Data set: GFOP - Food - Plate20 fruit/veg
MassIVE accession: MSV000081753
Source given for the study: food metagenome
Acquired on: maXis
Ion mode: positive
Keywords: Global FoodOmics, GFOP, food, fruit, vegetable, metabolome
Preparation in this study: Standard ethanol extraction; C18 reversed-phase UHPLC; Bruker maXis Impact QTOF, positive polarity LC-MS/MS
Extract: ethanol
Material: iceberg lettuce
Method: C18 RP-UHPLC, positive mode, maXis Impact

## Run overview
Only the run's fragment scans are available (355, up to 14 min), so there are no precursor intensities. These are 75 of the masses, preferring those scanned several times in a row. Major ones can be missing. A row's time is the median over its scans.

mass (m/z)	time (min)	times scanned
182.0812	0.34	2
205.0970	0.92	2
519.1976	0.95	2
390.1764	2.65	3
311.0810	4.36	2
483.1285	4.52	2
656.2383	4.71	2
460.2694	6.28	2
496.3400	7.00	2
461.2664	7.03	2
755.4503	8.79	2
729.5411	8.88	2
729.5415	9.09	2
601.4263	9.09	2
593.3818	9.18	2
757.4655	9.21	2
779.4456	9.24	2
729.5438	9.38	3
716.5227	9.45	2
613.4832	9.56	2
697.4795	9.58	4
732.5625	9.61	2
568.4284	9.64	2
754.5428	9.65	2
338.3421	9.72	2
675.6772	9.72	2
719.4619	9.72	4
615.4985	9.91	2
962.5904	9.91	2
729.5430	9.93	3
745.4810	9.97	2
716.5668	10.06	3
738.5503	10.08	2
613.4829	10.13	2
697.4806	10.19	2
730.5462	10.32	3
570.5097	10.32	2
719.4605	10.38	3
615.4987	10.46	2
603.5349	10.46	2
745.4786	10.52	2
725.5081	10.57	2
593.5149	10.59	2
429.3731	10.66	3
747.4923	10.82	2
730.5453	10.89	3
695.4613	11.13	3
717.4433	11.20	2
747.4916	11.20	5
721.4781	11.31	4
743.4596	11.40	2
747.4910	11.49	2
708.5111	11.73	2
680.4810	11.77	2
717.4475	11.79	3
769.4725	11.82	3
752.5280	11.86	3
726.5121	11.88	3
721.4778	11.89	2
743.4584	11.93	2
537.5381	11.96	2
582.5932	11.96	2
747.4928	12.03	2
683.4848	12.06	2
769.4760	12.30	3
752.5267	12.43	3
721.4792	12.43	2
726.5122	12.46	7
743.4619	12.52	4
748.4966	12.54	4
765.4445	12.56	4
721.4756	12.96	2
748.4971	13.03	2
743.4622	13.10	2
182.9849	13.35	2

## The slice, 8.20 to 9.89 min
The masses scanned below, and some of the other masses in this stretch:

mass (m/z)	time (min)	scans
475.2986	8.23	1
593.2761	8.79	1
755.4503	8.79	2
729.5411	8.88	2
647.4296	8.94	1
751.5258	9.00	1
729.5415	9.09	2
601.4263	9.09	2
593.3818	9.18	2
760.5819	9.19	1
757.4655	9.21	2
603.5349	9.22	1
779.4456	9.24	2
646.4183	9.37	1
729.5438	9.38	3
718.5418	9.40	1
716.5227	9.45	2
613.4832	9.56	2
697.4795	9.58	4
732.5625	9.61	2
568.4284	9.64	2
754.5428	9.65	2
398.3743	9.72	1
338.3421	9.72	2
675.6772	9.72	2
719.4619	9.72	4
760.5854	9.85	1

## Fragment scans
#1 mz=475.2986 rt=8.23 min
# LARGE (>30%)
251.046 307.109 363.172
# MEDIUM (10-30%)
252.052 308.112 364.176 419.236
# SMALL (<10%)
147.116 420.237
C28H44O4P+; most likely C28H43O4P as [M+H]+. No structure assigned. Estimated probability 0.90.
Fragment ions:
- 147.116 = C11H15+
- 251.046 = C12H12O4P+
- 307.109 = C16H20O4P+
- 363.172 = C20H28O4P+
- 419.236 = C24H36O4P+ (loss of C4H8)

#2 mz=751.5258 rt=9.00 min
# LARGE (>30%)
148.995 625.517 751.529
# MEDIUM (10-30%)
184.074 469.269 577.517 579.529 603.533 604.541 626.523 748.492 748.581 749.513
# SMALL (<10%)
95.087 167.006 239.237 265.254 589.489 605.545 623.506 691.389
The ion is C41H77NaO8P+.

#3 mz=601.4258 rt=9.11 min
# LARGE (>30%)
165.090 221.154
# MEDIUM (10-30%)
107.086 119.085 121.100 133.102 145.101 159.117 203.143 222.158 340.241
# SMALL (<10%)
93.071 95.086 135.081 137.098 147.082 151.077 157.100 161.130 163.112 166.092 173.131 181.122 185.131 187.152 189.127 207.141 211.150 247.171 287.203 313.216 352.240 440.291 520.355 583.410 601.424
The ion is C40H57O4+. Estimated probability 1.00.
Fragment ions:
- 95.086 = C7H11+
- 107.086 = C8H11+
- 119.085 = C9H11+
- 133.102 = C10H13+
- 135.081 = C9H11O+
- 145.101 = C11H13+
- 159.117 = C12H15+
- 163.112 = C11H15O+
- 165.090 = C10H13O2+
- 181.122 = C11H17O2+
- 189.127 = C13H17O+
- 203.143 = C14H19O+
- 221.154 = C14H21O2+
- 313.216 = C21H29O2+
- 601.424 = precursor

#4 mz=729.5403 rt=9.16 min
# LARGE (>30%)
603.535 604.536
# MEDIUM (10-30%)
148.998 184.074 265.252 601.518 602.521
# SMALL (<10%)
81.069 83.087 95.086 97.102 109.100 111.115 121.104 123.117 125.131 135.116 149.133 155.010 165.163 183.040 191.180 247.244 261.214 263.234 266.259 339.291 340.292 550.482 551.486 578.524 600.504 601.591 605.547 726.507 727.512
C41H78O8P+; most likely C41H77O8P as [M+H]+. No structure assigned. Estimated probability 0.91.
Fragment ions:
- 95.086 = C7H11+
- 97.102 = C7H13+
- 601.518 = C39H69O4+
- 603.535 = C39H71O4+

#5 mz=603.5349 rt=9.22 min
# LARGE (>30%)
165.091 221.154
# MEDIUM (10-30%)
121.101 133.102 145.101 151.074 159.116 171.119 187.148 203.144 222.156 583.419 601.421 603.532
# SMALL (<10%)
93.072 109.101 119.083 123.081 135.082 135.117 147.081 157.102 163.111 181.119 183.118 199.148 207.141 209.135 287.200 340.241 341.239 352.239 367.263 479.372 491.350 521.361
Formula candidates: C39H71O4+, score 0.59. If right, neutral C39H70O4, [M+H]+. If C39H71O4+: peaks explained: 287.200 C19H27O2+, 221.154 C14H21O2+, 203.144 C14H19O+, 199.148 C15H19+, 187.148 C14H19+, 183.118 C14H15+, 165.091 C10H13O2+, 159.116 C12H15+, 157.102 C12H13+, 147.081 C10H11O+, 145.101 C11H13+, 135.117 C10H15+, 133.102 C10H13+, 123.081 C8H11O+, 121.101 C9H13+, 109.101 C8H13+. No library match.

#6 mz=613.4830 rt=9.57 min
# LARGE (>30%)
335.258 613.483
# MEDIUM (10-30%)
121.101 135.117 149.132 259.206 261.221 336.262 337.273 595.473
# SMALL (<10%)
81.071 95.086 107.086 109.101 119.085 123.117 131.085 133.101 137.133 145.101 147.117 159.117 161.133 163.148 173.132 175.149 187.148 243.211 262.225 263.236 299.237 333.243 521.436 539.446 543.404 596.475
The ion is C39H65O5+. Estimated probability 1.00.
Fragment ions:
- 81.071 = C6H9+
- 95.086 = C7H11+
- 107.086 = C8H11+
- 109.101 = C8H13+
- 119.085 = C9H11+
- 121.101 = C9H13+
- 123.117 = C9H15+
- 131.085 = C10H11+
- 133.101 = C10H13+
- 135.117 = C10H15+
- 137.133 = C10H17+
- 145.101 = C11H13+
- 147.117 = C11H15+
- 149.132 = C11H17+
- 159.117 = C12H15+
- 161.133 = C12H17+
- 163.148 = C12H19+
- 173.132 = C13H17+
- 175.149 = C13H19+
- 187.148 = C14H19+
- 243.211 = C18H27+
- 259.206 = C18H27O+
- 261.221 = C18H29O+
- 299.237 = C21H31O+
- 333.243 = C21H33O3+
- 335.258 = C21H35O3+
- 337.273 = C21H37O3+
- 521.436 = C36H57O2+ (loss of C3H8O3)
- 539.446 = C36H59O3+ (loss of C3H6O2)
- 543.404 = C34H55O5+ (loss of C5H10)
- 595.473 = C39H63O4+ (loss of H2O)
- 613.483 = precursor

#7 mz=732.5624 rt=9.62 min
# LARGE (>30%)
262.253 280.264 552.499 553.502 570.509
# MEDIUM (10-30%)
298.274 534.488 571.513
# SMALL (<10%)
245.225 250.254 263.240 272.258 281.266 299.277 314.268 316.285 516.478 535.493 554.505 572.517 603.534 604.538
C40H78NO10+; most likely C40H77NO10 as [M+H]+. No structure assigned. Estimated probability 0.99.
Fragment ions:
- 262.253 = C18H32N+
- 280.264 = C18H34NO+
- 298.274 = C18H36NO2+
- 314.268 = C18H36NO3+
- 316.285 = C18H38NO3+
- 534.488 = C34H64NO3+
- 552.499 = C34H66NO4+
- 570.509 = C34H68NO5+
- 603.534 = C39H71O4+

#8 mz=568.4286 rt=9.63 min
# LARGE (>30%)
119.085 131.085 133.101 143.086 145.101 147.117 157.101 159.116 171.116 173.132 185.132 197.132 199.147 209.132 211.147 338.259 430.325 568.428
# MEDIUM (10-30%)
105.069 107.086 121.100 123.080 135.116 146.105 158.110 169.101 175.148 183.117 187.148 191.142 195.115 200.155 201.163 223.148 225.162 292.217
By mass alone: 173.132 C13H17+, 171.116 C13H15+, 147.117 C11H15+, 145.101 C11H13+, 123.080 C8H11O+, 119.085 C9H11+, 107.086 C8H11+. Formula: undetermined. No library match.

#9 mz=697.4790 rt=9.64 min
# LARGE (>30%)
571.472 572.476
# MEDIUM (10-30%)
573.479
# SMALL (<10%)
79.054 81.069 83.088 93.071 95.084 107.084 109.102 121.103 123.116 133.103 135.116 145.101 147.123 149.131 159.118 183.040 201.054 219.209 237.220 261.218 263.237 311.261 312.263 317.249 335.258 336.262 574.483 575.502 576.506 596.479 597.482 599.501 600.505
Probably PA 36:4, C39H69O8P, as [M+H]+. A better scan would help confirm this. Estimated probability 0.71.
Fragment ions:
- 135.116 = C10H15+
- 335.258 = C21H35O3+
- 571.472 = C37H63O4+
- 575.502 = C37H67O4+

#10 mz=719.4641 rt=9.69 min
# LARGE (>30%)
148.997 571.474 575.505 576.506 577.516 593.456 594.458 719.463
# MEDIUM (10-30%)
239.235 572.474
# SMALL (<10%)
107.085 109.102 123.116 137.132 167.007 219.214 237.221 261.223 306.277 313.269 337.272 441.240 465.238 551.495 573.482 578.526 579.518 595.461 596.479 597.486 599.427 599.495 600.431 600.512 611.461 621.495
Probably PA 36:4, C39H69O8P, as [M+Na]+. This ion alone may not settle the call. Estimated probability 0.80.
Fragment ions:
- 107.085 = C8H11+
- 109.102 = C8H13+
- 123.116 = C9H15+
- 148.997 = C2H7NaO4P+
- 237.221 = C16H29O+
- 337.272 = C19H38NaO3+
- 441.240 = C23H38O6P+
- 465.238 = C23H39NaO6P+
- 571.474 = C37H63O4+
- 575.505 = C37H67O4+
- 593.456 = C32H66O7P+
- 597.486 = C37H66NaO4+
- 719.463 = precursor

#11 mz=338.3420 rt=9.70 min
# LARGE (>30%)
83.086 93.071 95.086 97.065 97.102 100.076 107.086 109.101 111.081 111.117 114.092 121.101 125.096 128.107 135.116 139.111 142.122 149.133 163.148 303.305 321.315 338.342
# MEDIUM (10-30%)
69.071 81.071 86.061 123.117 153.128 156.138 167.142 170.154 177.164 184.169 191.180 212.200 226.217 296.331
The ion is C22H44NO+. Estimated probability 1.00. Likely class: Fatty Acyls.
Fragment ions:
- 83.086 = C6H11+
- 86.061 = C4H8NO+
- 93.071 = C7H9+
- 95.086 = C7H11+
- 97.065 = C6H9O+
- 97.102 = C7H13+
- 100.076 = C5H10NO+
- 107.086 = C8H11+
- 109.101 = C8H13+
- 111.081 = C7H11O+
- 111.117 = C8H15+
- 114.092 = C6H12NO+
- 121.101 = C9H13+
- 123.117 = C9H15+
- 125.096 = C8H13O+
- 128.107 = C7H14NO+
- 135.116 = C10H15+
- 139.111 = C9H15O+
- 142.122 = C8H16NO+
- 149.133 = C11H17+
- 153.128 = C10H17O+
- 156.138 = C9H18NO+
- 163.148 = C12H19+
- 167.142 = C11H19O+
- 170.154 = C10H20NO+
- 177.164 = C13H21+
- 184.169 = C11H22NO+
- 226.217 = C14H28NO+
- 296.331 = C20H42N+ (loss of C2H2O)
- 303.305 = C22H39+ (loss of H2O + NH3)
- 321.315 = C22H41O+ (loss of NH3)
- 338.342 = precursor

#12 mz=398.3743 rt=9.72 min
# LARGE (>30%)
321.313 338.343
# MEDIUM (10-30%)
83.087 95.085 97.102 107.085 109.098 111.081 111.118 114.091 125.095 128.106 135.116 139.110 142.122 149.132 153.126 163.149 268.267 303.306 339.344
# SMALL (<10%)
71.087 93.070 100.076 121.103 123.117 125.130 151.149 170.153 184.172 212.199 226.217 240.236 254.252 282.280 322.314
By mass alone: 151.149 C11H19+, 123.117 C9H15+, 114.091 C6H12NO+, 111.081 C7H11O+, 100.076 C5H10NO+, 93.070 C7H9+. Formula: undetermined. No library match.

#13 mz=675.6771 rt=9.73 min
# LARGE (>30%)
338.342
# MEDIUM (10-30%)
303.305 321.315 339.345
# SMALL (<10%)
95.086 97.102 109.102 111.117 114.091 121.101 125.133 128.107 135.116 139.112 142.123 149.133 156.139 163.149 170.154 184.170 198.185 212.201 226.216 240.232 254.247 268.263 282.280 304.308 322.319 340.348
The ion is C44H87N2O2+. Estimated probability 0.99.
Fragment ions:
- 111.117 = C8H15+
- 303.305 = C22H39+
- 321.315 = C22H41O+
- 338.342 = C22H44NO+

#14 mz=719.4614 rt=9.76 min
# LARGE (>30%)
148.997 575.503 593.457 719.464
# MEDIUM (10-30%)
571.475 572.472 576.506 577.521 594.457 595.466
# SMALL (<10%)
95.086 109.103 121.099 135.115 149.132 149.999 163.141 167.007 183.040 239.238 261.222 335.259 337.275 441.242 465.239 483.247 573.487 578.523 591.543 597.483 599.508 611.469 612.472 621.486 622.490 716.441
Probably PA 36:4, C39H69O8P, as [M+Na]+. This ion alone may not settle the call. Estimated probability 0.77.
Fragment ions:
- 95.086 = C7H11+
- 148.997 = C2H7NaO4P+
- 149.132 = C11H17+
- 167.007 = C2H9NaO5P+
- 239.238 = C16H31O+
- 337.275 = C21H37O3+
- 575.503 = C37H67O4+
- 577.521 = C37H69O4+
- 621.486 = C39H66NaO4+ (loss of H3PO4)
- 719.464 = precursor

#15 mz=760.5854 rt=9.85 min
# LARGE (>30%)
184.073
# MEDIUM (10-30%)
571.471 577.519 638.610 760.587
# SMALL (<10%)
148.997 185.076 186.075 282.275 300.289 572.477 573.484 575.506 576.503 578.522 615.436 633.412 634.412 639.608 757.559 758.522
Lipid: PC 34:1 (C42H82NO8P, [M+H]+). Sum composition; the individual chains are not resolved.
Fragment ions:
- 184.073 = C5H15NO4P+
- 577.519 = C37H69O4+
- 638.610 = C40H80NO4+
- 760.587 = precursor

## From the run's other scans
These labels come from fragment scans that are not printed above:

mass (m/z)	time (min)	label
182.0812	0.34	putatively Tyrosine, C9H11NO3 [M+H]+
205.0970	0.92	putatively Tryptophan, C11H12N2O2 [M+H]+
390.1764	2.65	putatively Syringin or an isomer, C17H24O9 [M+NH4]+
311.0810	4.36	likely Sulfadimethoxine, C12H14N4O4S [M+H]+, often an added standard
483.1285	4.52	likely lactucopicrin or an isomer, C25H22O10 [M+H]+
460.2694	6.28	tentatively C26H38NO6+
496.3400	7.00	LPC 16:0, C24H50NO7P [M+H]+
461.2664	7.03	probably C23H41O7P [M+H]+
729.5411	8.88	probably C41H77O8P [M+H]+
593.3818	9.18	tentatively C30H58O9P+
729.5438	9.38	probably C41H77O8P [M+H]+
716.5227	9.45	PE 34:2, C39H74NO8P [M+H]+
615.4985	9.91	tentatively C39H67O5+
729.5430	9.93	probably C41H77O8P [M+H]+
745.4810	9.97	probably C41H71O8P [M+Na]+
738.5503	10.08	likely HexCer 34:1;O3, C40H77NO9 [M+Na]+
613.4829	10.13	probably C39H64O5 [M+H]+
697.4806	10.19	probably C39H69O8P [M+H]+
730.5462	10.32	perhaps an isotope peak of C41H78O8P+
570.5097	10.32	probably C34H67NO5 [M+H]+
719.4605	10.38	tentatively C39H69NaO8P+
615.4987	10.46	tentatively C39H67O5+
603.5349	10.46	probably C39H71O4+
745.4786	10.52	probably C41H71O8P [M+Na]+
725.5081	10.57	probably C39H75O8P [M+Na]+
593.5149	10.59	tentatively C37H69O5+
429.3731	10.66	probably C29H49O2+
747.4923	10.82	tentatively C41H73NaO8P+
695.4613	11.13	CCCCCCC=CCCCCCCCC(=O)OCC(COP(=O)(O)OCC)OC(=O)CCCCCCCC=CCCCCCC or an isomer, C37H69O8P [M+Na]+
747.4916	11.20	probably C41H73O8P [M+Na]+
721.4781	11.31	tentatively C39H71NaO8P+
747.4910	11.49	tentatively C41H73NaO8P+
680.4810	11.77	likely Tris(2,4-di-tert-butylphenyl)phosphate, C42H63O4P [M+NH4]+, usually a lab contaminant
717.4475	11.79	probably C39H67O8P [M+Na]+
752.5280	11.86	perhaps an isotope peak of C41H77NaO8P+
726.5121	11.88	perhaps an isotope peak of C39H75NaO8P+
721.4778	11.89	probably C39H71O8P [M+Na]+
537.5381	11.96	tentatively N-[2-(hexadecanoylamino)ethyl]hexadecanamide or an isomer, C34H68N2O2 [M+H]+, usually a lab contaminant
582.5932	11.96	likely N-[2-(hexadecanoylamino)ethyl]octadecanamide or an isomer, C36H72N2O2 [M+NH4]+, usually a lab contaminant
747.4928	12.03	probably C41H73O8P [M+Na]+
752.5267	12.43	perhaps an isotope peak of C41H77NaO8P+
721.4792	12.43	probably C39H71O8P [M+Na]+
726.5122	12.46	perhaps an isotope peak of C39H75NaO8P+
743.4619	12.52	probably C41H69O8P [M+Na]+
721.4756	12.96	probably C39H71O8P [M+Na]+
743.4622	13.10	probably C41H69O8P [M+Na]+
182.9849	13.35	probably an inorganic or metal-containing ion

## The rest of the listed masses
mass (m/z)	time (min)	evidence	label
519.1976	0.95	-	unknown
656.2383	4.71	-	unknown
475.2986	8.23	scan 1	probably C28H43O4P [M+H]+
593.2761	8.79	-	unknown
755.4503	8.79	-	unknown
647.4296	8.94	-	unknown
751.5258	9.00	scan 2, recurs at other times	probably C41H77NaO8P+ (perhaps background, or a peak's tail)
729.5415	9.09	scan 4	probably C41H77O8P [M+H]+
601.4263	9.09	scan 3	C40H57O4+
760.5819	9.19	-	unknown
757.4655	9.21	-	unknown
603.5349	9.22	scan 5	unknown
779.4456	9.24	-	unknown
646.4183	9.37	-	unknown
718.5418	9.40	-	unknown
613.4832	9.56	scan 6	C39H65O5+
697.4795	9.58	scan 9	likely PA 36:4, C39H69O8P [M+H]+
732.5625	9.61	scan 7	probably C40H77NO10 [M+H]+
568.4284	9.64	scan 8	unknown
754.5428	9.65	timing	probably [M+Na]+ of the molecule that gives 732.5625 (C40H77NO10)
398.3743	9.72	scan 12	unknown
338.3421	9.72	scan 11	C22H44NO+
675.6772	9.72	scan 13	C44H87N2O2+
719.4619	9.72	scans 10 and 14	likely PA 36:4, C39H69O8P [M+Na]+
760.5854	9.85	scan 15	PC 34:1, C42H82NO8P [M+H]+
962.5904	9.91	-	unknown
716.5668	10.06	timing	probably [M+H]+ of the molecule that gives 738.5503 (likely HexCer 34:1;O3)
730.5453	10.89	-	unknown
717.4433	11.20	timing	probably [M+2Na-H]+ of the molecule that gives 695.4613 (C37H69O8P)
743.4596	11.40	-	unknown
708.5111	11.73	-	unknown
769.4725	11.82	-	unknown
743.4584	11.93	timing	probably [M+2Na-H]+ of the molecule that gives 721.4778 (C39H71O8P)
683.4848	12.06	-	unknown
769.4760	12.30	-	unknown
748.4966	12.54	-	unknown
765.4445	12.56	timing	probably [M+2Na-H]+ of the molecule that gives 743.4619 (C41H69O8P)
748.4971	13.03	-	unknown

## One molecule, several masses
- At 9.61 min, 2 masses probably come from one molecule, C40H77NO10: 732.5625 [M+H]+ and 754.5428 [M+Na]+.
- At 10.08 min, 2 masses probably come from one molecule, likely HexCer 34:1;O3 (C40H77NO9): 738.5503 [M+Na]+ and 716.5668 [M+H]+.
- At 11.13 min, 2 masses probably come from one molecule, CCCCCCC=CCCCCCCCC(=O)OCC(COP(=O)(O)OCC)OC(=O)CCCCCCCC=CCCCCCC or an isomer (C37H69O8P): 695.4613 [M+Na]+ and 717.4433 [M+2Na-H]+.
- At 11.89 min, 2 masses probably come from one molecule, C39H71O8P: 721.4778 [M+Na]+ and 743.4584 [M+2Na-H]+.
- At 12.52 min, 2 masses probably come from one molecule, C41H69O8P: 743.4619 [M+Na]+ and 765.4445 [M+2Na-H]+.